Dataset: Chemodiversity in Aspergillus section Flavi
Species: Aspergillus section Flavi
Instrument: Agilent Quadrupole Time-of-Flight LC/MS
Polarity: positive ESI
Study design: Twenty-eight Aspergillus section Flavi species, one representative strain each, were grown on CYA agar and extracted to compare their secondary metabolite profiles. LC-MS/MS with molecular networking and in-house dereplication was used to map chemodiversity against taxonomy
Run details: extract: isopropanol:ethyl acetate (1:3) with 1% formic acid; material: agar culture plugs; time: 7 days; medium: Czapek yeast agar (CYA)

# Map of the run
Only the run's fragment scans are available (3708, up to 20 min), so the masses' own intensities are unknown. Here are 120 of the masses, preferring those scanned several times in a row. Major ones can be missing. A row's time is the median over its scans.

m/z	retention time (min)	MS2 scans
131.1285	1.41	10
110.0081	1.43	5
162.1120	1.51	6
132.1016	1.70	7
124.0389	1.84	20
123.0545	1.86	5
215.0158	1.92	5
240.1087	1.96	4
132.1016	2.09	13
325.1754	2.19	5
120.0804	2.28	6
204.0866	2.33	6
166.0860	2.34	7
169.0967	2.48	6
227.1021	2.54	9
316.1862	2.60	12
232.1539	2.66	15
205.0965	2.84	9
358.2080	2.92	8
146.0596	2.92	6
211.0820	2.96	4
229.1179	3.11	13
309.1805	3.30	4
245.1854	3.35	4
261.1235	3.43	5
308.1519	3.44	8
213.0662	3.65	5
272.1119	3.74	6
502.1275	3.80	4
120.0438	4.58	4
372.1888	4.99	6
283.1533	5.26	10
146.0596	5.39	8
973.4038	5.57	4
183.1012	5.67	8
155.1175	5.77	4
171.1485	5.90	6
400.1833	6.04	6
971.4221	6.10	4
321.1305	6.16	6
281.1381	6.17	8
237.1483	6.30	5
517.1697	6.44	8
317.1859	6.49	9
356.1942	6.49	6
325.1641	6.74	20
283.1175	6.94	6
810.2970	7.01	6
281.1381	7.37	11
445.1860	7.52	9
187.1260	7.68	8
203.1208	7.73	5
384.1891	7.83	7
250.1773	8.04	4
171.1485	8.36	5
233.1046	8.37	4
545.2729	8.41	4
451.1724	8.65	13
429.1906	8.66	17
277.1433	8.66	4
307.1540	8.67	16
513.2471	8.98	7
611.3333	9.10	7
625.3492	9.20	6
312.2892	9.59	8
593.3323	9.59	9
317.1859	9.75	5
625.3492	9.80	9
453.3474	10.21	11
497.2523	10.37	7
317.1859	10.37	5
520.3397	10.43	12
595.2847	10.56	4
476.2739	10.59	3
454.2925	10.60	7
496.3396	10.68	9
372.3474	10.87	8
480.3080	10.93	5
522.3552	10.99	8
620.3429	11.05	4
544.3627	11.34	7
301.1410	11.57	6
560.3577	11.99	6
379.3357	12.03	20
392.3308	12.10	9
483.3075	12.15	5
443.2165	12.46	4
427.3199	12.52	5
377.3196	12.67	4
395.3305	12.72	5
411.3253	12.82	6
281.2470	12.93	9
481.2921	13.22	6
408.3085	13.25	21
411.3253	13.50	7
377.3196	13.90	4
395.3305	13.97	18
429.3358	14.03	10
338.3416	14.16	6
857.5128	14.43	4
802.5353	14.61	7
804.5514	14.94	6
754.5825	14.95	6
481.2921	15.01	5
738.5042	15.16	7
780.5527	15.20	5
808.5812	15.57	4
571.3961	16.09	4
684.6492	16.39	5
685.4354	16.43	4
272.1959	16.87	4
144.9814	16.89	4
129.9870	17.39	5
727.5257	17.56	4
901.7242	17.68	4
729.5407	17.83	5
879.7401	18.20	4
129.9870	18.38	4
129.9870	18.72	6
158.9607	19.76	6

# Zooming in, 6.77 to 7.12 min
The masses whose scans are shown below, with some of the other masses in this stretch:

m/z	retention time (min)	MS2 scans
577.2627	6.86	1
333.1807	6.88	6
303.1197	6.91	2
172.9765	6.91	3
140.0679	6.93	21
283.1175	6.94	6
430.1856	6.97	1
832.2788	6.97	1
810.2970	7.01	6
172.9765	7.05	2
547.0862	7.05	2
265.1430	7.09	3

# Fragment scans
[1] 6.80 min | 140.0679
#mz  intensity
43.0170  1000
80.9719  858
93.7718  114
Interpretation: C5H11NNaO2+; most likely C5H11NO2 as [M+Na]+. No structure assigned. This scan alone may not settle the call. Estimated probability 0.82.
Ranked candidates for C5H11NO2 [M+Na]+: VALINE, CC(C)C(N)C(=O)O, p=0.28 | Amyl nitrite, CC(C)CCON=O, p=0.03 | other, p=0.69
Peaks: 43.0170 C2H3O+ (C3H8NNaO lost)

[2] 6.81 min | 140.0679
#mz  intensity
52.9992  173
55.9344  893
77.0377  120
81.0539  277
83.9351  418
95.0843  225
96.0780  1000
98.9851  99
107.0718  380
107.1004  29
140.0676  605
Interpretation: Best ion formula, uncertain: C5H11NNaO2+. This scan alone may not settle the call.

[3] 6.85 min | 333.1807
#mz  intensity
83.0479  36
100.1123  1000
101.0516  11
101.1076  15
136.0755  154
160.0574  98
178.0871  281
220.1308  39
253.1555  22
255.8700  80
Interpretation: Small ions: 136.0755 C8H10NO+, 100.1123 C6H14N+. Commonly read as 136.0755 (tyrosine immonium), though other structures fit. No formula scored well. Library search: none.

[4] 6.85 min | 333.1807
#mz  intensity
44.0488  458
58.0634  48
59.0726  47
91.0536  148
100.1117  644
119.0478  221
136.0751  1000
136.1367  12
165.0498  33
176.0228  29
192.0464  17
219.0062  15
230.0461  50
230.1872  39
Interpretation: Small ions: 100.1117 C6H14N+, 91.0536 C7H7+, 44.0488 C2H6N+. No formula scored well. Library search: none.

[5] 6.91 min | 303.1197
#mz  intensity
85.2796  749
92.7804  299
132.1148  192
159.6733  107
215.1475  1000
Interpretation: Best ion formula, uncertain: C15H20NaO5+. This scan alone may not settle the call. Some main peaks are unassigned, so the spectrum may be mixed.

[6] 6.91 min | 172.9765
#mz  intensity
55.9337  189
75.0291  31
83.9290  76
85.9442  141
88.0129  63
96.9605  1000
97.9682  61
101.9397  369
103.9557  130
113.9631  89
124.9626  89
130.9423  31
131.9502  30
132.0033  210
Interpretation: Likely inorganic or metal-containing ion. Estimated probability 0.80.

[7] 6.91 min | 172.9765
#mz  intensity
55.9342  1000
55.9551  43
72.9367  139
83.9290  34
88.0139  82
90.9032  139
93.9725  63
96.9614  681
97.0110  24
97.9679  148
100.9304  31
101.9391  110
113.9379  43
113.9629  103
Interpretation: Likely inorganic or metal-containing ion. Estimated probability 0.80.

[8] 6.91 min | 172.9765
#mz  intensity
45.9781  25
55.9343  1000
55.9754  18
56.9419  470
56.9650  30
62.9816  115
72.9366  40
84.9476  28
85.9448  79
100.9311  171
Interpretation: Likely inorganic or metal-containing ion. Estimated probability 0.80.

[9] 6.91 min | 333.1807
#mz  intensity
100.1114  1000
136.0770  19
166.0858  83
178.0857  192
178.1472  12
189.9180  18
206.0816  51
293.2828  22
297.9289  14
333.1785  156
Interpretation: Tentative formulas, best first: C18H25N2O4+, score 0.69. If right, neutral C18H24N2O4, [M+H]+. If C18H25N2O4+: fragments: 206.0816 C11H12NO3+, 178.0857 C10H12NO2+, 166.0858 C9H12NO2+, 100.1114 C6H14N+. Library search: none.

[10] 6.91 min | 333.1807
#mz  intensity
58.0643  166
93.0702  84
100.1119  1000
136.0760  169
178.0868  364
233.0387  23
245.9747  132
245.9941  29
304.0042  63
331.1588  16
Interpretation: Tentative formulas, best first: C18H25N2O4+, score 0.65. If right, neutral C18H24N2O4, [M+H]+. If C18H25N2O4+: fragments: 178.0868 C10H12NO2+, 136.0760 C8H10NO+, 100.1119 C6H14N+, 93.0702 C7H9+, 58.0643 C3H8N+. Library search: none.

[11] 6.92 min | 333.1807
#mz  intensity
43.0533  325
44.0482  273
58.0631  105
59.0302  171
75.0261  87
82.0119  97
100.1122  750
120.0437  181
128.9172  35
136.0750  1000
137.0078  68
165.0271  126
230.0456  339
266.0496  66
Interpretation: Small ions: 100.1122 C6H14N+, 43.0533 C3H7+. Tentative formulas, best first: C18H25N2O4+, score 0.27. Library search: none.

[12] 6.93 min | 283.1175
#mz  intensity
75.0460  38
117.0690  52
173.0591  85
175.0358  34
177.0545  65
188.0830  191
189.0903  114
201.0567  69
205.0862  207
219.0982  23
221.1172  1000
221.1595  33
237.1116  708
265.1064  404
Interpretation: C14H19O6+; most likely C14H18O6 as [M+H]+. No structure assigned. Estimated probability 0.76.
Ranked candidates for C14H18O6 [M+H]+: COC1=C(OC)C(=O)C(C(C)(C)CC(=O)O)=C(C)C1=O, p=0.07 | COc1cc(C2OC(=O)C(C)(O)C2C)cc(OC)c1O (in silico), p=0.04 | other, p=0.89
Peaks: 117.0690 C9H9+ | 173.0591 C11H9O2+ | 177.0545 C10H9O3+ | 188.0830 C12H12O2+• | 189.0903 C12H13O2+ (C2H6O4 lost) | 205.0862 C12H13O3+ (C2H6O3 lost) | 221.1172 C13H17O3+ (CH2O3 lost) | 237.1116 C13H17O4+ (CH2O2 lost) | 265.1064 C14H17O5+ (H2O lost)

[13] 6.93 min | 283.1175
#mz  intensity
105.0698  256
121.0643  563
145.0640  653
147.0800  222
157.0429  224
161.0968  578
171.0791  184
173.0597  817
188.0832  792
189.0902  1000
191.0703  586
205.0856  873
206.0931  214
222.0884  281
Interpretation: C14H19O6+; most likely C14H18O6 as [M+H]+. No structure assigned. Estimated probability 0.75.
Peaks: 105.0698 C8H9+ | 121.0643 C8H9O+ | 145.0640 C10H9O+ | 147.0800 C10H11O+ | 171.0791 C12H11O+ | 173.0597 C11H9O2+ | 188.0832 C12H12O2+• | 189.0902 C12H13O2+ (C2H6O4 lost) | 191.0703 C11H11O3+ (C3H8O3 lost) | 205.0856 C12H13O3+ (C2H6O3 lost) | 206.0931 C12H14O3+• | 222.0884 C12H14O4+•

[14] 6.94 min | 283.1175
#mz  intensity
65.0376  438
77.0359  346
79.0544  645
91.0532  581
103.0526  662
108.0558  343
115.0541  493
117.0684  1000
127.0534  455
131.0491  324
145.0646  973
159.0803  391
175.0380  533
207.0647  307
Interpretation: Best ion formula, uncertain: C14H19O6+. Estimated probability 0.77.
Peaks: 65.0376 C5H5+ | 79.0544 C6H7+ | 91.0532 C7H7+ | 108.0558 C7H8O+• | 115.0541 C9H7+ | 127.0534 C10H7+ | 131.0491 C9H7O+ | 145.0646 C10H9O+ | 159.0803 C11H11O+ | 207.0647 C11H11O4+ (C3H8O2 lost)

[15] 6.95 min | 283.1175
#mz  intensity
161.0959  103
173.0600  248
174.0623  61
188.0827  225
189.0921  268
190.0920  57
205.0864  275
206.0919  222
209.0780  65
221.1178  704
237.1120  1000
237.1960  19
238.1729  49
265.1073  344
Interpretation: C14H19O6+; most likely C14H18O6 as [M+H]+. No structure assigned. Estimated probability 0.78.
Ranked candidates for C14H18O6 [M+H]+: COC1=C(OC)C(=O)C(C(C)(C)CC(=O)O)=C(C)C1=O, p=0.07 | COc1cc(C2OC(=O)C(C)(O)C2C)cc(OC)c1O (in silico), p=0.04 | other, p=0.89
Peaks: 161.0959 C11H13O+ | 173.0600 C11H9O2+ | 188.0827 C12H12O2+• | 205.0864 C12H13O3+ (C2H6O3 lost) | 221.1178 C13H17O3+ (CH2O3 lost) | 237.1120 C13H17O4+ (CH2O2 lost) | 265.1073 C14H17O5+ (H2O lost)

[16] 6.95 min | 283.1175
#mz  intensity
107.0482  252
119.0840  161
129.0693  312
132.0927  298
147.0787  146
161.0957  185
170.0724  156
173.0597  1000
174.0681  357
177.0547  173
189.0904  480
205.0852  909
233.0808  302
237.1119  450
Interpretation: C14H19O6+; most likely C14H18O6 as [M+H]+. No structure assigned. Estimated probability 0.82.
Peaks: 107.0482 C7H7O+ | 129.0693 C10H9+ | 132.0927 C10H12+• | 161.0957 C11H13O+ | 170.0724 C12H10O+• | 173.0597 C11H9O2+ | 174.0681 C11H10O2+• | 177.0547 C10H9O3+ | 189.0904 C12H13O2+ (C2H6O4 lost) | 205.0852 C12H13O3+ (C2H6O3 lost) | 233.0808 C13H13O4+ | 237.1119 C13H17O4+ (CH2O2 lost)

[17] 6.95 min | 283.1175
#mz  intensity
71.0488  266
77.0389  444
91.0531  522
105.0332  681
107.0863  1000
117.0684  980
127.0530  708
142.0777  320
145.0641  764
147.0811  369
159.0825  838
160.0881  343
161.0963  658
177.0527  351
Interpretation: Best ion formula, uncertain: C14H19O6+. Estimated probability 0.53.
Peaks: 71.0488 C4H7O+ | 77.0389 C6H5+ | 91.0531 C7H7+ | 105.0332 C7H5O+ | 127.0530 C10H7+ | 142.0777 C11H10+• | 145.0641 C10H9O+ | 147.0811 C10H11O+ | 161.0963 C11H13O+

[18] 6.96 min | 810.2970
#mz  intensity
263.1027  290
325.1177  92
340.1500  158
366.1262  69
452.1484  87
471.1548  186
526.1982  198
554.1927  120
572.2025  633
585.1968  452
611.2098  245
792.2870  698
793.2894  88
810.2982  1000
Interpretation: Best ion formula, uncertain: C42H44N5O12+. This scan alone may not settle the call. Estimated probability 0.72.
Peaks: 263.1027 C13H15N2O4+ | 325.1177 C18H17N2O4+ | 340.1500 C15H22N3O6+ | 471.1548 C27H23N2O6+ | 792.2870 C42H42N5O11+ (H2O lost) | 810.2982 C42H44N5O12+ precursor

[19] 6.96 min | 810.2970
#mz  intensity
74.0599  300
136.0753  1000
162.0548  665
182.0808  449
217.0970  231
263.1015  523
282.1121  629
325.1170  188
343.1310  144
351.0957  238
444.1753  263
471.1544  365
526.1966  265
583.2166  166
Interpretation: C42H44N5O12+; most likely C42H43N5O12 as [M+H]+. No structure assigned. Estimated probability 0.72.
Peaks: 74.0599 C3H8NO+ | 136.0753 C8H10NO+ | 162.0548 C9H8NO2+ | 182.0808 C9H12NO3+ | 217.0970 C12H13N2O2+ | 263.1015 C13H15N2O4+ | 282.1121 C17H16NO3+ | 325.1170 C18H17N2O4+ | 343.1310 C23H19O3+ | 351.0957 C19H15N2O5+ | 471.1544 C27H23N2O6+ | 526.1966 C30H28N3O6+

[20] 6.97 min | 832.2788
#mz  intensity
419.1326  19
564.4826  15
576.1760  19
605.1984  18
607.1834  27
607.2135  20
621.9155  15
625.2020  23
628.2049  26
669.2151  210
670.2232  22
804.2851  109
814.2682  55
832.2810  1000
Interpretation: Appears at about the same time as scan 19, and the two masses fit one molecule, C42H43N5O12, as [M+H]+ there and [M+Na]+ here. So this ion is probably C42H43N5NaO12+.
Peaks: 804.2851 C41H43N5NaO11+ (CO lost) | 814.2682 C42H41N5NaO11+ (H2O lost) | 832.2810 C42H43N5NaO12+ precursor

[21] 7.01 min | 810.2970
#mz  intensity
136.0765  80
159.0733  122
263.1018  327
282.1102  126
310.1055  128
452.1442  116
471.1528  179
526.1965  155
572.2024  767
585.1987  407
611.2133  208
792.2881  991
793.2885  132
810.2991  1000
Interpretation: Best ion formula, uncertain: C42H44N5O12+. This scan alone may not settle the call. Estimated probability 0.72.
Peaks: 263.1018 C13H15N2O4+ | 452.1442 C23H22N3O7+ | 471.1528 C27H23N2O6+ | 526.1965 C30H28N3O6+ | 792.2881 C42H42N5O11+ (H2O lost) | 810.2991 C42H44N5O12+ precursor

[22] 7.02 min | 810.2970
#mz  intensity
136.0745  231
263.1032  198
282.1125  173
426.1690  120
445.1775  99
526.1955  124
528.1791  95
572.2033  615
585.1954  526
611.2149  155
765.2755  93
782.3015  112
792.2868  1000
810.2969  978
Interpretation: Best ion formula, uncertain: C42H44N5O12+. This scan alone may not settle the call. Estimated probability 0.72.
Peaks: 136.0745 C8H10NO+ | 263.1032 C13H15N2O4+ | 282.1125 C17H16NO3+ | 526.1955 C30H28N3O6+ | 765.2755 C41H41N4O11+ (CH3NO lost) | 782.3015 C41H44N5O11+ (CO lost) | 792.2868 C42H42N5O11+ (H2O lost) | 810.2969 C42H44N5O12+ precursor

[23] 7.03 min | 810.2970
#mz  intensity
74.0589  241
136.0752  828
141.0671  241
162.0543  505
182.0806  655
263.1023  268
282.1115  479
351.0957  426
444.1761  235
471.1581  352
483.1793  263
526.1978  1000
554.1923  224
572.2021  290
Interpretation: C42H44N5O12+; most likely C42H43N5O12 as [M+H]+. No structure assigned. Estimated probability 0.70.
Peaks: 136.0752 C8H10NO+ | 162.0543 C9H8NO2+ | 182.0806 C9H12NO3+ | 263.1023 C13H15N2O4+ | 282.1115 C17H16NO3+ | 351.0957 C19H15N2O5+ | 572.2021 C31H30N3O8+

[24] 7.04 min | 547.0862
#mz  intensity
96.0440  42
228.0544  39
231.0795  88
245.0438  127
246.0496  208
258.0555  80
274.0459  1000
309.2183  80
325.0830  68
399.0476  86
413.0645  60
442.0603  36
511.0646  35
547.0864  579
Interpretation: Best ion formula, uncertain: C28H19O12+. Estimated probability 0.79.
Peaks: 231.0795 C17H11O+ | 245.0438 C13H9O5+ | 274.0459 C14H10O6+• | 413.0645 C24H13O7+ | 547.0864 C28H19O12+ precursor

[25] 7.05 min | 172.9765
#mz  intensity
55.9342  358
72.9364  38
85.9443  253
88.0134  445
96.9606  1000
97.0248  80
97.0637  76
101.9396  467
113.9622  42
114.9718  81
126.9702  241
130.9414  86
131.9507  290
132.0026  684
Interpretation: Likely inorganic or metal-containing ion. Estimated probability 0.80.

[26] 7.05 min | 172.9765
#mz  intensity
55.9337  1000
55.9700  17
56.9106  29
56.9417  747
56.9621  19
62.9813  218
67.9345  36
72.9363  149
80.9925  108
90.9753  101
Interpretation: Likely inorganic or metal-containing ion. Estimated probability 0.80.

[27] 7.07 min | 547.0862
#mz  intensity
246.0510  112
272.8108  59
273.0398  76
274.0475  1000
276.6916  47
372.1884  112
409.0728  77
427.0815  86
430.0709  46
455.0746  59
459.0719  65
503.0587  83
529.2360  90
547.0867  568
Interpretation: Best ion formula, uncertain: C28H19O12+. Estimated probability 0.53.
Peaks: 246.0510 C13H10O5+• | 273.0398 C14H9O6+ | 274.0475 C14H10O6+• | 427.0815 C25H15O7+ | 455.0746 C26H15O8+ (C2H4O4 lost) | 459.0719 C25H15O9+ (C3H4O3 lost) | 503.0587 C26H15O11+ (C2H4O lost) | 547.0867 C28H19O12+ precursor

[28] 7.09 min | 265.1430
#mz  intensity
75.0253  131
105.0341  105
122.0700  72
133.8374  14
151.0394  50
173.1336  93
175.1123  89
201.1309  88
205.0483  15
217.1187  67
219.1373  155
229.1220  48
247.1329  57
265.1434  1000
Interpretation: Composition C15H21O4+; not identified further. Estimated probability 1.00.
Peaks: 105.0341 C7H5O+ | 151.0394 C8H7O3+ | 175.1123 C12H15O+ (C3H6O3 lost) | 219.1373 C14H19O2+ (CH2O2 lost) | 229.1220 C15H17O2+ (2 H2O lost) | 247.1329 C15H19O3+ (H2O lost) | 265.1434 C15H21O4+ precursor

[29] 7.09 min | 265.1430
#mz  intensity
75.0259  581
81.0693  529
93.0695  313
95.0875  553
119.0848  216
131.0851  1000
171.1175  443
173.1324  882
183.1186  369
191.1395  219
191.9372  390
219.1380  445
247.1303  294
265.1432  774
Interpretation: Composition C15H21O4+; not identified further. Estimated probability 1.00.
Peaks: 81.0693 C6H9+ | 93.0695 C7H9+ | 119.0848 C9H11+ | 131.0851 C10H11+ | 173.1324 C13H17+ (C2H4O4 lost) | 219.1380 C14H19O2+ (CH2O2 lost) | 265.1432 C15H21O4+ precursor

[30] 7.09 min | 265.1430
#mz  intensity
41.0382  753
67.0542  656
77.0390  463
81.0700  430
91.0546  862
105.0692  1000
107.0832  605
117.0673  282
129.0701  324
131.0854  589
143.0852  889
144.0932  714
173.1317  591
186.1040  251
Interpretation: C15H21O4+; most likely C15H20O4 as [M+H]+. No structure assigned. Estimated probability 0.92.
Ranked candidates for C15H20O4 [M+H]+: Cc1cc2c(c(C)c1CCO)C(=O)C(C)(CO)C2O, p=0.30 | C=C1C(=O)OCC1CC=C(C)CC1CC(C)C(=O)O1, p=0.08 | CC1=C2C3OC(=O)C(C)C3CCC2(C)CC(O)C1=O, p=0.04 | other, p=0.58
Peaks: 41.0382 C3H5+ | 67.0542 C5H7+ | 77.0390 C6H5+ | 81.0700 C6H9+ | 91.0546 C7H7+ | 105.0692 C8H9+ | 129.0701 C10H9+ | 131.0854 C10H11+ | 143.0852 C11H11+ | 144.0932 C11H12+• | 173.1317 C13H17+ (C2H4O4 lost) | 186.1040 C13H14O+•

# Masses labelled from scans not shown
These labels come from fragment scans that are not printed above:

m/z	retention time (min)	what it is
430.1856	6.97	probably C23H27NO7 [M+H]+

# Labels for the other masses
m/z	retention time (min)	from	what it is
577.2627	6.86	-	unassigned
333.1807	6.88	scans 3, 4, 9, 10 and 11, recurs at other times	unassigned (perhaps background, or a peak's tail)
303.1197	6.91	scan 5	tentatively C15H20NaO5+ (the spectrum may be mixed)
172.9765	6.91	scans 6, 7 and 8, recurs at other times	probably an inorganic or metal-containing ion (perhaps background, or a peak's tail)
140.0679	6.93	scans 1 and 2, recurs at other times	probably C5H11NO2 [M+Na]+ (perhaps background, or a peak's tail)
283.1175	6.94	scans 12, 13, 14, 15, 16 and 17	probably C14H18O6 [M+H]+
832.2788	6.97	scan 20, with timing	probably [M+Na]+ of the molecule that gives 810.2970 (C42H43N5O12)
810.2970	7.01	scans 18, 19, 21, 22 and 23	probably C42H43N5O12 [M+H]+
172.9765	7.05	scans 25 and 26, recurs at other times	probably an inorganic or metal-containing ion (perhaps background, or a peak's tail)
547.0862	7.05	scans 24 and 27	tentatively C28H19O12+
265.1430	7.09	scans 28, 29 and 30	probably C15H20O4 [M+H]+

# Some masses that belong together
- At 7.01 min, 2 masses probably come from one molecule, C42H43N5O12: 810.2970 [M+H]+ and 832.2788 [M+Na]+.